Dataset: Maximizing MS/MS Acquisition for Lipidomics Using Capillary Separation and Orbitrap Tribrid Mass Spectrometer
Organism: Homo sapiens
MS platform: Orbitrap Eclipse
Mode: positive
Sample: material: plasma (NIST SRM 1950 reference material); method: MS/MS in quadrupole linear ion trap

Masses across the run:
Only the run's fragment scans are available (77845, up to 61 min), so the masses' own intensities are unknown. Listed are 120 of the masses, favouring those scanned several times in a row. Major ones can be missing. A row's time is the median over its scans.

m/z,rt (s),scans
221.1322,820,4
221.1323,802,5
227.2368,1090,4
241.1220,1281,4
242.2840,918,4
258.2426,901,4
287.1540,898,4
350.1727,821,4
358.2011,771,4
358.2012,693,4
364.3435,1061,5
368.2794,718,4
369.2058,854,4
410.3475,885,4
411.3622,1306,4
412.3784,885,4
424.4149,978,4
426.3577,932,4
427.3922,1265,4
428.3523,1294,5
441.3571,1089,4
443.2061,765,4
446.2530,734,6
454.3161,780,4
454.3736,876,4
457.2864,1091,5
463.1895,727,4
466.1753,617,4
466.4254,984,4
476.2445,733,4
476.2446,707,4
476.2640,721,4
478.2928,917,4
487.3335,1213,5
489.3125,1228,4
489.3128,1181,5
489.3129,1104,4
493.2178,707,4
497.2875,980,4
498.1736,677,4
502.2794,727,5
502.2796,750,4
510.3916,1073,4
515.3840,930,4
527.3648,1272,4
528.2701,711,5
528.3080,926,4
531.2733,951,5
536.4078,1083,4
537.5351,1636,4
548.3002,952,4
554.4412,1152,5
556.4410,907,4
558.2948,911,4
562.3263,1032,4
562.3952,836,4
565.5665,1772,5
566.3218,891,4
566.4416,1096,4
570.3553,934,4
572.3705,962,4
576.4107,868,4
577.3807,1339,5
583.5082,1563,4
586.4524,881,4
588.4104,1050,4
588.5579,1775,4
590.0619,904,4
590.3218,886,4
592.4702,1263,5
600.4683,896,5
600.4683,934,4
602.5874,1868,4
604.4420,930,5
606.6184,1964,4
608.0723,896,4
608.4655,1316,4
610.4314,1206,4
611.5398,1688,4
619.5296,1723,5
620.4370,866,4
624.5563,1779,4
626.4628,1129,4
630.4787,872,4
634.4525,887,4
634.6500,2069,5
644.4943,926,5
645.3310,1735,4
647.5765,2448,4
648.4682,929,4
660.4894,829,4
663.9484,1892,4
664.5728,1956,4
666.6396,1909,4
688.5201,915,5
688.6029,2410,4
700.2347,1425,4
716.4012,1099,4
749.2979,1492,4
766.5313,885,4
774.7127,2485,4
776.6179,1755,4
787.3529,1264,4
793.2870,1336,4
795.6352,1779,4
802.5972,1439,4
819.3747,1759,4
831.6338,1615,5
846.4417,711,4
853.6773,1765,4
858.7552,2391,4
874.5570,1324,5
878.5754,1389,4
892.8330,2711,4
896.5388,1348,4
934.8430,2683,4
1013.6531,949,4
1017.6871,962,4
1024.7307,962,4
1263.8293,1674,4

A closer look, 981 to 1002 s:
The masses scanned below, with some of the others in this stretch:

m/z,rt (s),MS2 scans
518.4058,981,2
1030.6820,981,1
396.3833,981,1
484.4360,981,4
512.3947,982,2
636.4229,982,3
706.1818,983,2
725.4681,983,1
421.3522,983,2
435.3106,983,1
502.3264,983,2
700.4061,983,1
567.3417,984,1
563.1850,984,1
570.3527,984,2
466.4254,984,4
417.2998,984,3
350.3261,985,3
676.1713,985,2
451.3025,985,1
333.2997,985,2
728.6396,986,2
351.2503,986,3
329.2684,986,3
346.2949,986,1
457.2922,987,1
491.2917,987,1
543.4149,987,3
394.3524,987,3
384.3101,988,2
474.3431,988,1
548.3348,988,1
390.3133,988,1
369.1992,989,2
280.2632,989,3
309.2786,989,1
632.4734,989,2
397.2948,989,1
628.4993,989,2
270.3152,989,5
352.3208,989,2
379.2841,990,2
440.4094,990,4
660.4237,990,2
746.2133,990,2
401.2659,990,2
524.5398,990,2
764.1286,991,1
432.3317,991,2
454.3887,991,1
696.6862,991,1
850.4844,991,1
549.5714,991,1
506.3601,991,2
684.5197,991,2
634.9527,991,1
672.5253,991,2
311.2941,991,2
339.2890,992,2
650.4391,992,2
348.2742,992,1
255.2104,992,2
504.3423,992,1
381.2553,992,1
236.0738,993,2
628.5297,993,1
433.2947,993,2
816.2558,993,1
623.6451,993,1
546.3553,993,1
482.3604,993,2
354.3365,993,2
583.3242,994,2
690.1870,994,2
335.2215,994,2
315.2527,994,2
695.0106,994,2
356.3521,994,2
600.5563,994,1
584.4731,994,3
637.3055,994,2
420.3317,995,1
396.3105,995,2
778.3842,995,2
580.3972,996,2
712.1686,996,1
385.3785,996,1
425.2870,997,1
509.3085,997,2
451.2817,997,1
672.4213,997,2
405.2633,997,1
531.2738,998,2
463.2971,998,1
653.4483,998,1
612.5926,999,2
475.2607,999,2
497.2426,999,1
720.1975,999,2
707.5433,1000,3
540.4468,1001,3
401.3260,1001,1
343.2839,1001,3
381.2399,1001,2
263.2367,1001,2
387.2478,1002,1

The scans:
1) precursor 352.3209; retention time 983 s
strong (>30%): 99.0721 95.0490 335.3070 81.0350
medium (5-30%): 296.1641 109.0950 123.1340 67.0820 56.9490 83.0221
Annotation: Ion formula probably C22H42NO2+. Much of the strong signal is not assigned to this ion.

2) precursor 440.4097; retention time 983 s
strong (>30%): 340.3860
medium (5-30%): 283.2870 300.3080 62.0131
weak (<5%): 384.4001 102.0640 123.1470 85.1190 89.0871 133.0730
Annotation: The ion is C27H54NO3+. A better scan would help confirm this.

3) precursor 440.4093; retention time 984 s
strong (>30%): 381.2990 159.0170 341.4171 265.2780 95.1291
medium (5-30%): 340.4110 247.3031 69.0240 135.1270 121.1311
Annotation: The ion is C27H54NO3+. A better scan would help confirm this. Much of the strong signal is not assigned to this ion.

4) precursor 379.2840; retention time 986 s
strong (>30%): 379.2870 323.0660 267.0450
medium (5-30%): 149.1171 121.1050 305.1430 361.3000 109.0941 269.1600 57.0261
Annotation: Not annotated.

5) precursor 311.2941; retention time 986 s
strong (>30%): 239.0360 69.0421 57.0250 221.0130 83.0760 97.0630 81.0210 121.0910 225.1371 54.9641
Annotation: No annotation.

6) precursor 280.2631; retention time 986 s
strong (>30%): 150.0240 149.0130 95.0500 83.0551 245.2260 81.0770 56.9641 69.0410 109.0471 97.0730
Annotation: Mass differences fit H2O + NH3 to 245.2260.

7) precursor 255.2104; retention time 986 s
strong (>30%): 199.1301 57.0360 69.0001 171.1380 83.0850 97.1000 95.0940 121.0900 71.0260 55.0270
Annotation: Not annotated.

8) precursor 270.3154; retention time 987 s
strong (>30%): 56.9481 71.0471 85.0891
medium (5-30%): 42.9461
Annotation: Ion formula probably C18H40N+. Much of the strong signal is not assigned to this ion.

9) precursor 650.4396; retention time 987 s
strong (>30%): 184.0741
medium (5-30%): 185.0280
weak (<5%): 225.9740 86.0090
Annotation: Ion formula probably C33H65NO9P+.

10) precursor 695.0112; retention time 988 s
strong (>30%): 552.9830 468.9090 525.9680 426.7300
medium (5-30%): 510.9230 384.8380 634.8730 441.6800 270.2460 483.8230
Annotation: Reads as inorganic or metal-containing ion.

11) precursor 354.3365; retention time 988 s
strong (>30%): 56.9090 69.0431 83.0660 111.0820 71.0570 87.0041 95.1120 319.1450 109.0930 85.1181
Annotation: No annotation.

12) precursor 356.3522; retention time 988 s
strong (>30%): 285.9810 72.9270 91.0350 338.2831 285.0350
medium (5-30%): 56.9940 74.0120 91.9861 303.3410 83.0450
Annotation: Ion formula probably C22H46NO2+. Much of the strong signal is not assigned to this ion.

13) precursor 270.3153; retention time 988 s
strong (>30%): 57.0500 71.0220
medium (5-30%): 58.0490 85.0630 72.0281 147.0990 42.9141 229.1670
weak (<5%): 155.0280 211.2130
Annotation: Ion formula probably C18H40N+. Much of the strong signal is not assigned to this ion.

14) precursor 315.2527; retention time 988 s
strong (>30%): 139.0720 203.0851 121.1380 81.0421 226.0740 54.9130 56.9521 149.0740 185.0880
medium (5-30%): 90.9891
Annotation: The ion is C18H35O4+. A better scan would help confirm this.

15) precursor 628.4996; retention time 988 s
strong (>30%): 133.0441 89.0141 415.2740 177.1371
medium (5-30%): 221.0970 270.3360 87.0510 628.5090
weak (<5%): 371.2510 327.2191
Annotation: Ion formula probably C32H70NO10+. A better scan would help confirm this. Much of the strong signal is not assigned to this ion.

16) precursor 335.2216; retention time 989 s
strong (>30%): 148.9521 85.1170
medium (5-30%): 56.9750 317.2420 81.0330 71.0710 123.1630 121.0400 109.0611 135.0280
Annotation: Ion formula probably C20H31O4+. Much of the strong signal is not assigned to this ion.

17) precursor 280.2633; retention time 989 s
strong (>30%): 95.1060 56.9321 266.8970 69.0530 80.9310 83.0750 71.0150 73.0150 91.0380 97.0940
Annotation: Ion formula probably C18H34NO+. Much of the strong signal is not assigned to this ion.

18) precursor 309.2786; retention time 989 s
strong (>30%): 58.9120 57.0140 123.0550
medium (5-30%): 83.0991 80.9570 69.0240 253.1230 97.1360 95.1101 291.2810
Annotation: No confident match or formula.

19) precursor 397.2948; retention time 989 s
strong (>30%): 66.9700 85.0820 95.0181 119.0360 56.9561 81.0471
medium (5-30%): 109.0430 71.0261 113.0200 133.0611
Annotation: Ion formula probably C23H41O5+. Another ion of the same compound would help confirm this. Much of the strong signal is not assigned to this ion.

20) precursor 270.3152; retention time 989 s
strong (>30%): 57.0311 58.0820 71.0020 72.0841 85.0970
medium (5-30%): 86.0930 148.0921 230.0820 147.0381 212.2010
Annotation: Ion formula probably C18H40N+. Much of the strong signal is not assigned to this ion.

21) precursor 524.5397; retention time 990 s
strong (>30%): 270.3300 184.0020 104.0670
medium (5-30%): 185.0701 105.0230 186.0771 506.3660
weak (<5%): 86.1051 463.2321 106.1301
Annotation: Ion formula probably C34H70NO2+. A better scan would help confirm this. Much of the strong signal is not assigned to this ion.

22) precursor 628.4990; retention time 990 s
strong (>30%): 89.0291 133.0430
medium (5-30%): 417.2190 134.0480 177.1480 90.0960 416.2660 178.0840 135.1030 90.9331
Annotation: The ion is C32H70NO10+. A better scan would help confirm this. Much of the strong signal is not assigned to this ion.

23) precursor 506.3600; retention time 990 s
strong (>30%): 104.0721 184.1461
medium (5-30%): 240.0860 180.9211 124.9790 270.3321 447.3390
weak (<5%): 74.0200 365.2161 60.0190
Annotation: Ion formula probably C26H53NO6P+. A better scan would help confirm this.

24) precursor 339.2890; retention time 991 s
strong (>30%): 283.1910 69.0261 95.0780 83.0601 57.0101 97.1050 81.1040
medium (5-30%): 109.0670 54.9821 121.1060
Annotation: The ion is C21H39O3+. A better scan would help confirm this. Much of the strong signal is not assigned to this ion.

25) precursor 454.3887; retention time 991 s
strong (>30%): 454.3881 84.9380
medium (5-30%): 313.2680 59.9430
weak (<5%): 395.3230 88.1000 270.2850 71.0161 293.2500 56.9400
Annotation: The ion is C27H52NO4+. A better scan would help confirm this.

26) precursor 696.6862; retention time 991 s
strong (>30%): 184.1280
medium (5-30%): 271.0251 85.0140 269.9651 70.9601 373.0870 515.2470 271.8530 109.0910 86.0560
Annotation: Ion formula probably C44H90NO4+. Much of the strong signal is not assigned to this ion.

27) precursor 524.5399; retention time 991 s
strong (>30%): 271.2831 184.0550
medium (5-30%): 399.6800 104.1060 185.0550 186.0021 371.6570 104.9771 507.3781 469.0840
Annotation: Ion formula probably C34H70NO2+. A better scan would help confirm this. Much of the strong signal is not assigned to this ion.

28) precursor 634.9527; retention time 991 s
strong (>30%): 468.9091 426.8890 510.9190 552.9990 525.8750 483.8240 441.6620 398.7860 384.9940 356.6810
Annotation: Reads as inorganic or metal-containing ion.

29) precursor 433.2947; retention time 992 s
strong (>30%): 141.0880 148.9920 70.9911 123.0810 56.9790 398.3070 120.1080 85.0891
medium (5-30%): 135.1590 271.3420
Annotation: The ion is C26H41O5+. A better scan would help confirm this. Much of the strong signal is not assigned to this ion.

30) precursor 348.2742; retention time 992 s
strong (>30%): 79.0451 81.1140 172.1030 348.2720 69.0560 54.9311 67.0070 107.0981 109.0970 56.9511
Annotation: Not annotated.

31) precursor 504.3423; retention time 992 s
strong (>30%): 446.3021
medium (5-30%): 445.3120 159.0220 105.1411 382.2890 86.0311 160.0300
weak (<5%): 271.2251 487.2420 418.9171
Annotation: The ion is C24H52NNaO6P+. Another ion of the same compound would help confirm this.

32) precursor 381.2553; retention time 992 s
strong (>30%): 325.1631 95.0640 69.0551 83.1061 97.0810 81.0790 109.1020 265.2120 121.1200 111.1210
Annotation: No annotation.

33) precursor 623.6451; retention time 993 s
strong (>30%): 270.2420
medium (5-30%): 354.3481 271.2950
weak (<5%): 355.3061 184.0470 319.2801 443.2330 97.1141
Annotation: Ion formula probably C40H83N2O2+.
Annotated peaks:
270.2420 C16H32NO2+

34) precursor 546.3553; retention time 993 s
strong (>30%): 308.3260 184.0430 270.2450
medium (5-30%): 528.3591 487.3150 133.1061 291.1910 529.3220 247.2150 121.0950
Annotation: Ion formula probably C28H53NO7P+. A better scan would help confirm this.

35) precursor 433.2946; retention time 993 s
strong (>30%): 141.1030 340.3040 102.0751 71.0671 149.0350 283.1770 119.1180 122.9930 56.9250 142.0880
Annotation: The ion is C26H41O5+. A better scan would help confirm this. Much of the strong signal is not assigned to this ion.

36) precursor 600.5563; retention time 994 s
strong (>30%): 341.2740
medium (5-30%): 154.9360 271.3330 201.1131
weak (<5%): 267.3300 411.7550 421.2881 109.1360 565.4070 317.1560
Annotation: Ion formula probably C36H74NO5+. A better scan would help confirm this. Much of the strong signal is not assigned to this ion.

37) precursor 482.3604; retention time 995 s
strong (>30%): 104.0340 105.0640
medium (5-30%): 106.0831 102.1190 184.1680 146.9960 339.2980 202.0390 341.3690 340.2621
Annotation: The ion is C24H53NO6P+. A better scan would help confirm this.

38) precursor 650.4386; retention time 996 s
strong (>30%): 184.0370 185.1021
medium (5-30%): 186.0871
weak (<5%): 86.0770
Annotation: Probably PC 25:1;O, C33H64NO9P, as [M+H]+. A better scan would help confirm this.
Annotated peaks:
184.0370 C4H11NO5P+

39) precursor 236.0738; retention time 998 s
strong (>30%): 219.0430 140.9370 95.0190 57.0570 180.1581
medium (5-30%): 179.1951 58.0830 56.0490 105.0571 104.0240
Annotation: Ion formula probably C12H14NO2S+. Much of the strong signal is not assigned to this ion.

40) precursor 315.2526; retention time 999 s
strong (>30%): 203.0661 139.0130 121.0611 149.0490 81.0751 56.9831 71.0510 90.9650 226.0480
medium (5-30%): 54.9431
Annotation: The ion is C18H35O4+. A better scan would help confirm this. Much of the strong signal is not assigned to this ion.

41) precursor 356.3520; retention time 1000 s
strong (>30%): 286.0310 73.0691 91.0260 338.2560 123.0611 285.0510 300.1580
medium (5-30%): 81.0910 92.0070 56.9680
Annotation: Ion formula probably C22H46NO2+. Much of the strong signal is not assigned to this ion.

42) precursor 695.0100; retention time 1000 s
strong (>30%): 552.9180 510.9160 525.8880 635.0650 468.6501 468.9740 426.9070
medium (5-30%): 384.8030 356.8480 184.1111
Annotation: Reads as inorganic or metal-containing ion.

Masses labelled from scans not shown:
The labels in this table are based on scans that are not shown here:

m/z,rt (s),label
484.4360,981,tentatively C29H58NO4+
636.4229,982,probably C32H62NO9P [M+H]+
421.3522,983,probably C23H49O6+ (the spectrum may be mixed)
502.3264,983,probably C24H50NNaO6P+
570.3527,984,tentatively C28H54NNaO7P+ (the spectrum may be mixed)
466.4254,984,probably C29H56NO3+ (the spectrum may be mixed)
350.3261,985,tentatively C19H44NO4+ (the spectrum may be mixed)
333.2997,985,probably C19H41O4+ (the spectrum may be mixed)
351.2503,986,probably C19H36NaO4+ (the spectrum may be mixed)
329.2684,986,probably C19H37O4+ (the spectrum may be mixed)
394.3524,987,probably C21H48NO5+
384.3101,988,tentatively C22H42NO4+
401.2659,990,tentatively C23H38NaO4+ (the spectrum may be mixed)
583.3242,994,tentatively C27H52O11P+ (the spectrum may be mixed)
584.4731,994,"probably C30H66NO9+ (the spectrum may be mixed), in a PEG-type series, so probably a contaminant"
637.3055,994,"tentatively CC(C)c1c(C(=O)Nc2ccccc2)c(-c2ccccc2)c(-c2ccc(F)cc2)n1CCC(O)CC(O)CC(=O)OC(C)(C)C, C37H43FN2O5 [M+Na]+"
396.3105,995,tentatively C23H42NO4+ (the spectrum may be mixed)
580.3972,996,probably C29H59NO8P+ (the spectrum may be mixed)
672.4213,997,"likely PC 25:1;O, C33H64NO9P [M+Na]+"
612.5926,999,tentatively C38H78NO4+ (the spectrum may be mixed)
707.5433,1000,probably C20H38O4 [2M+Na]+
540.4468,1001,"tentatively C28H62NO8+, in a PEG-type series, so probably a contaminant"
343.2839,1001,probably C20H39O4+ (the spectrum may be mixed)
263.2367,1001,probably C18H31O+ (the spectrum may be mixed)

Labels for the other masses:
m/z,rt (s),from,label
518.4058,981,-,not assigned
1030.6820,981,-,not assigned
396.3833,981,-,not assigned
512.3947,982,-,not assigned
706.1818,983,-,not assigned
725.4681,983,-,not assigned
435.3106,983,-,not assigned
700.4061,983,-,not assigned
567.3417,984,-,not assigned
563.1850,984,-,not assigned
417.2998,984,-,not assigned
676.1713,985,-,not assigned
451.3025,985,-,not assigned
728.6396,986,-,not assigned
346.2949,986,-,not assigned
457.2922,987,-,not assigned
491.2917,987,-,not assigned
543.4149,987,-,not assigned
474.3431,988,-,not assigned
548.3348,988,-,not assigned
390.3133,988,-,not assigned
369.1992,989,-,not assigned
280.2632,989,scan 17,tentatively C18H34NO+ (the spectrum may be mixed)
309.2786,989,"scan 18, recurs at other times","not assigned (perhaps background, or a peak's tail)"
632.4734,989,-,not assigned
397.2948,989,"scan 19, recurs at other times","tentatively C23H41O5+ (the spectrum may be mixed) (perhaps background, or a peak's tail)"
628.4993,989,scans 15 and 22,"tentatively C32H70NO10+ (the spectrum may be mixed), in a PEG-type series, so probably a contaminant"
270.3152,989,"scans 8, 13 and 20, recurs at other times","tentatively C18H40N+ (the spectrum may be mixed) (perhaps background, or a peak's tail)"
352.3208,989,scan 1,tentatively C22H42NO2+ (the spectrum may be mixed)
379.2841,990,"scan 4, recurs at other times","not assigned (perhaps background, or a peak's tail)"
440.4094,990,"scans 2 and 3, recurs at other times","probably C27H54NO3+ (perhaps background, or a peak's tail)"
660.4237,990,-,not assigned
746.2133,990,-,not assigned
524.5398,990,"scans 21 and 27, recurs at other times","tentatively C34H70NO2+ (the spectrum may be mixed) (perhaps background, or a peak's tail)"
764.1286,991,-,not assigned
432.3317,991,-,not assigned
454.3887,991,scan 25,probably C27H52NO4+
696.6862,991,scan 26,tentatively C44H90NO4+ (the spectrum may be mixed)
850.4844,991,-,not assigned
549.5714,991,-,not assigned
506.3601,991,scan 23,tentatively C26H53NO6P+
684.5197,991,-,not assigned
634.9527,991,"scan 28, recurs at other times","probably an inorganic or metal-containing ion (perhaps background, or a peak's tail)"
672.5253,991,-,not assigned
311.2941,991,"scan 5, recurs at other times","not assigned (perhaps background, or a peak's tail)"
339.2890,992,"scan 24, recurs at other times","probably C21H39O3+ (the spectrum may be mixed) (perhaps background, or a peak's tail)"
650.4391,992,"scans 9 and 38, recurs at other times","likely PC 25:1;O, C33H64NO9P [M+H]+ (perhaps background, or a peak's tail)"
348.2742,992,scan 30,not assigned
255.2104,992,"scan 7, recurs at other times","not assigned (perhaps background, or a peak's tail)"
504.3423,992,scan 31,probably C24H52NNaO6P+
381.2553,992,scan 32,not assigned
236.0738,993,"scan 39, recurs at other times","tentatively C12H14NO2S+ (the spectrum may be mixed) (perhaps background, or a peak's tail)"
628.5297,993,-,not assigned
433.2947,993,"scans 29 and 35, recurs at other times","probably C26H41O5+ (the spectrum may be mixed) (perhaps background, or a peak's tail)"
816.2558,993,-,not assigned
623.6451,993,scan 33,tentatively C40H83N2O2+
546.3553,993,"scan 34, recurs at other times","tentatively C28H53NO7P+ (perhaps background, or a peak's tail)"
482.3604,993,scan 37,probably C24H53NO6P+
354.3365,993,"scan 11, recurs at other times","not assigned (perhaps background, or a peak's tail)"
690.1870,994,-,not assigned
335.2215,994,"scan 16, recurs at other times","tentatively C20H31O4+ (the spectrum may be mixed) (perhaps background, or a peak's tail)"
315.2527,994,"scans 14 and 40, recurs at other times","probably C18H35O4+ (perhaps background, or a peak's tail)"
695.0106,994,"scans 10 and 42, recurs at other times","probably an inorganic or metal-containing ion (perhaps background, or a peak's tail)"
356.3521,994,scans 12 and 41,tentatively C22H46NO2+ (the spectrum may be mixed)
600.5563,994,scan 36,tentatively C36H74NO5+ (the spectrum may be mixed)
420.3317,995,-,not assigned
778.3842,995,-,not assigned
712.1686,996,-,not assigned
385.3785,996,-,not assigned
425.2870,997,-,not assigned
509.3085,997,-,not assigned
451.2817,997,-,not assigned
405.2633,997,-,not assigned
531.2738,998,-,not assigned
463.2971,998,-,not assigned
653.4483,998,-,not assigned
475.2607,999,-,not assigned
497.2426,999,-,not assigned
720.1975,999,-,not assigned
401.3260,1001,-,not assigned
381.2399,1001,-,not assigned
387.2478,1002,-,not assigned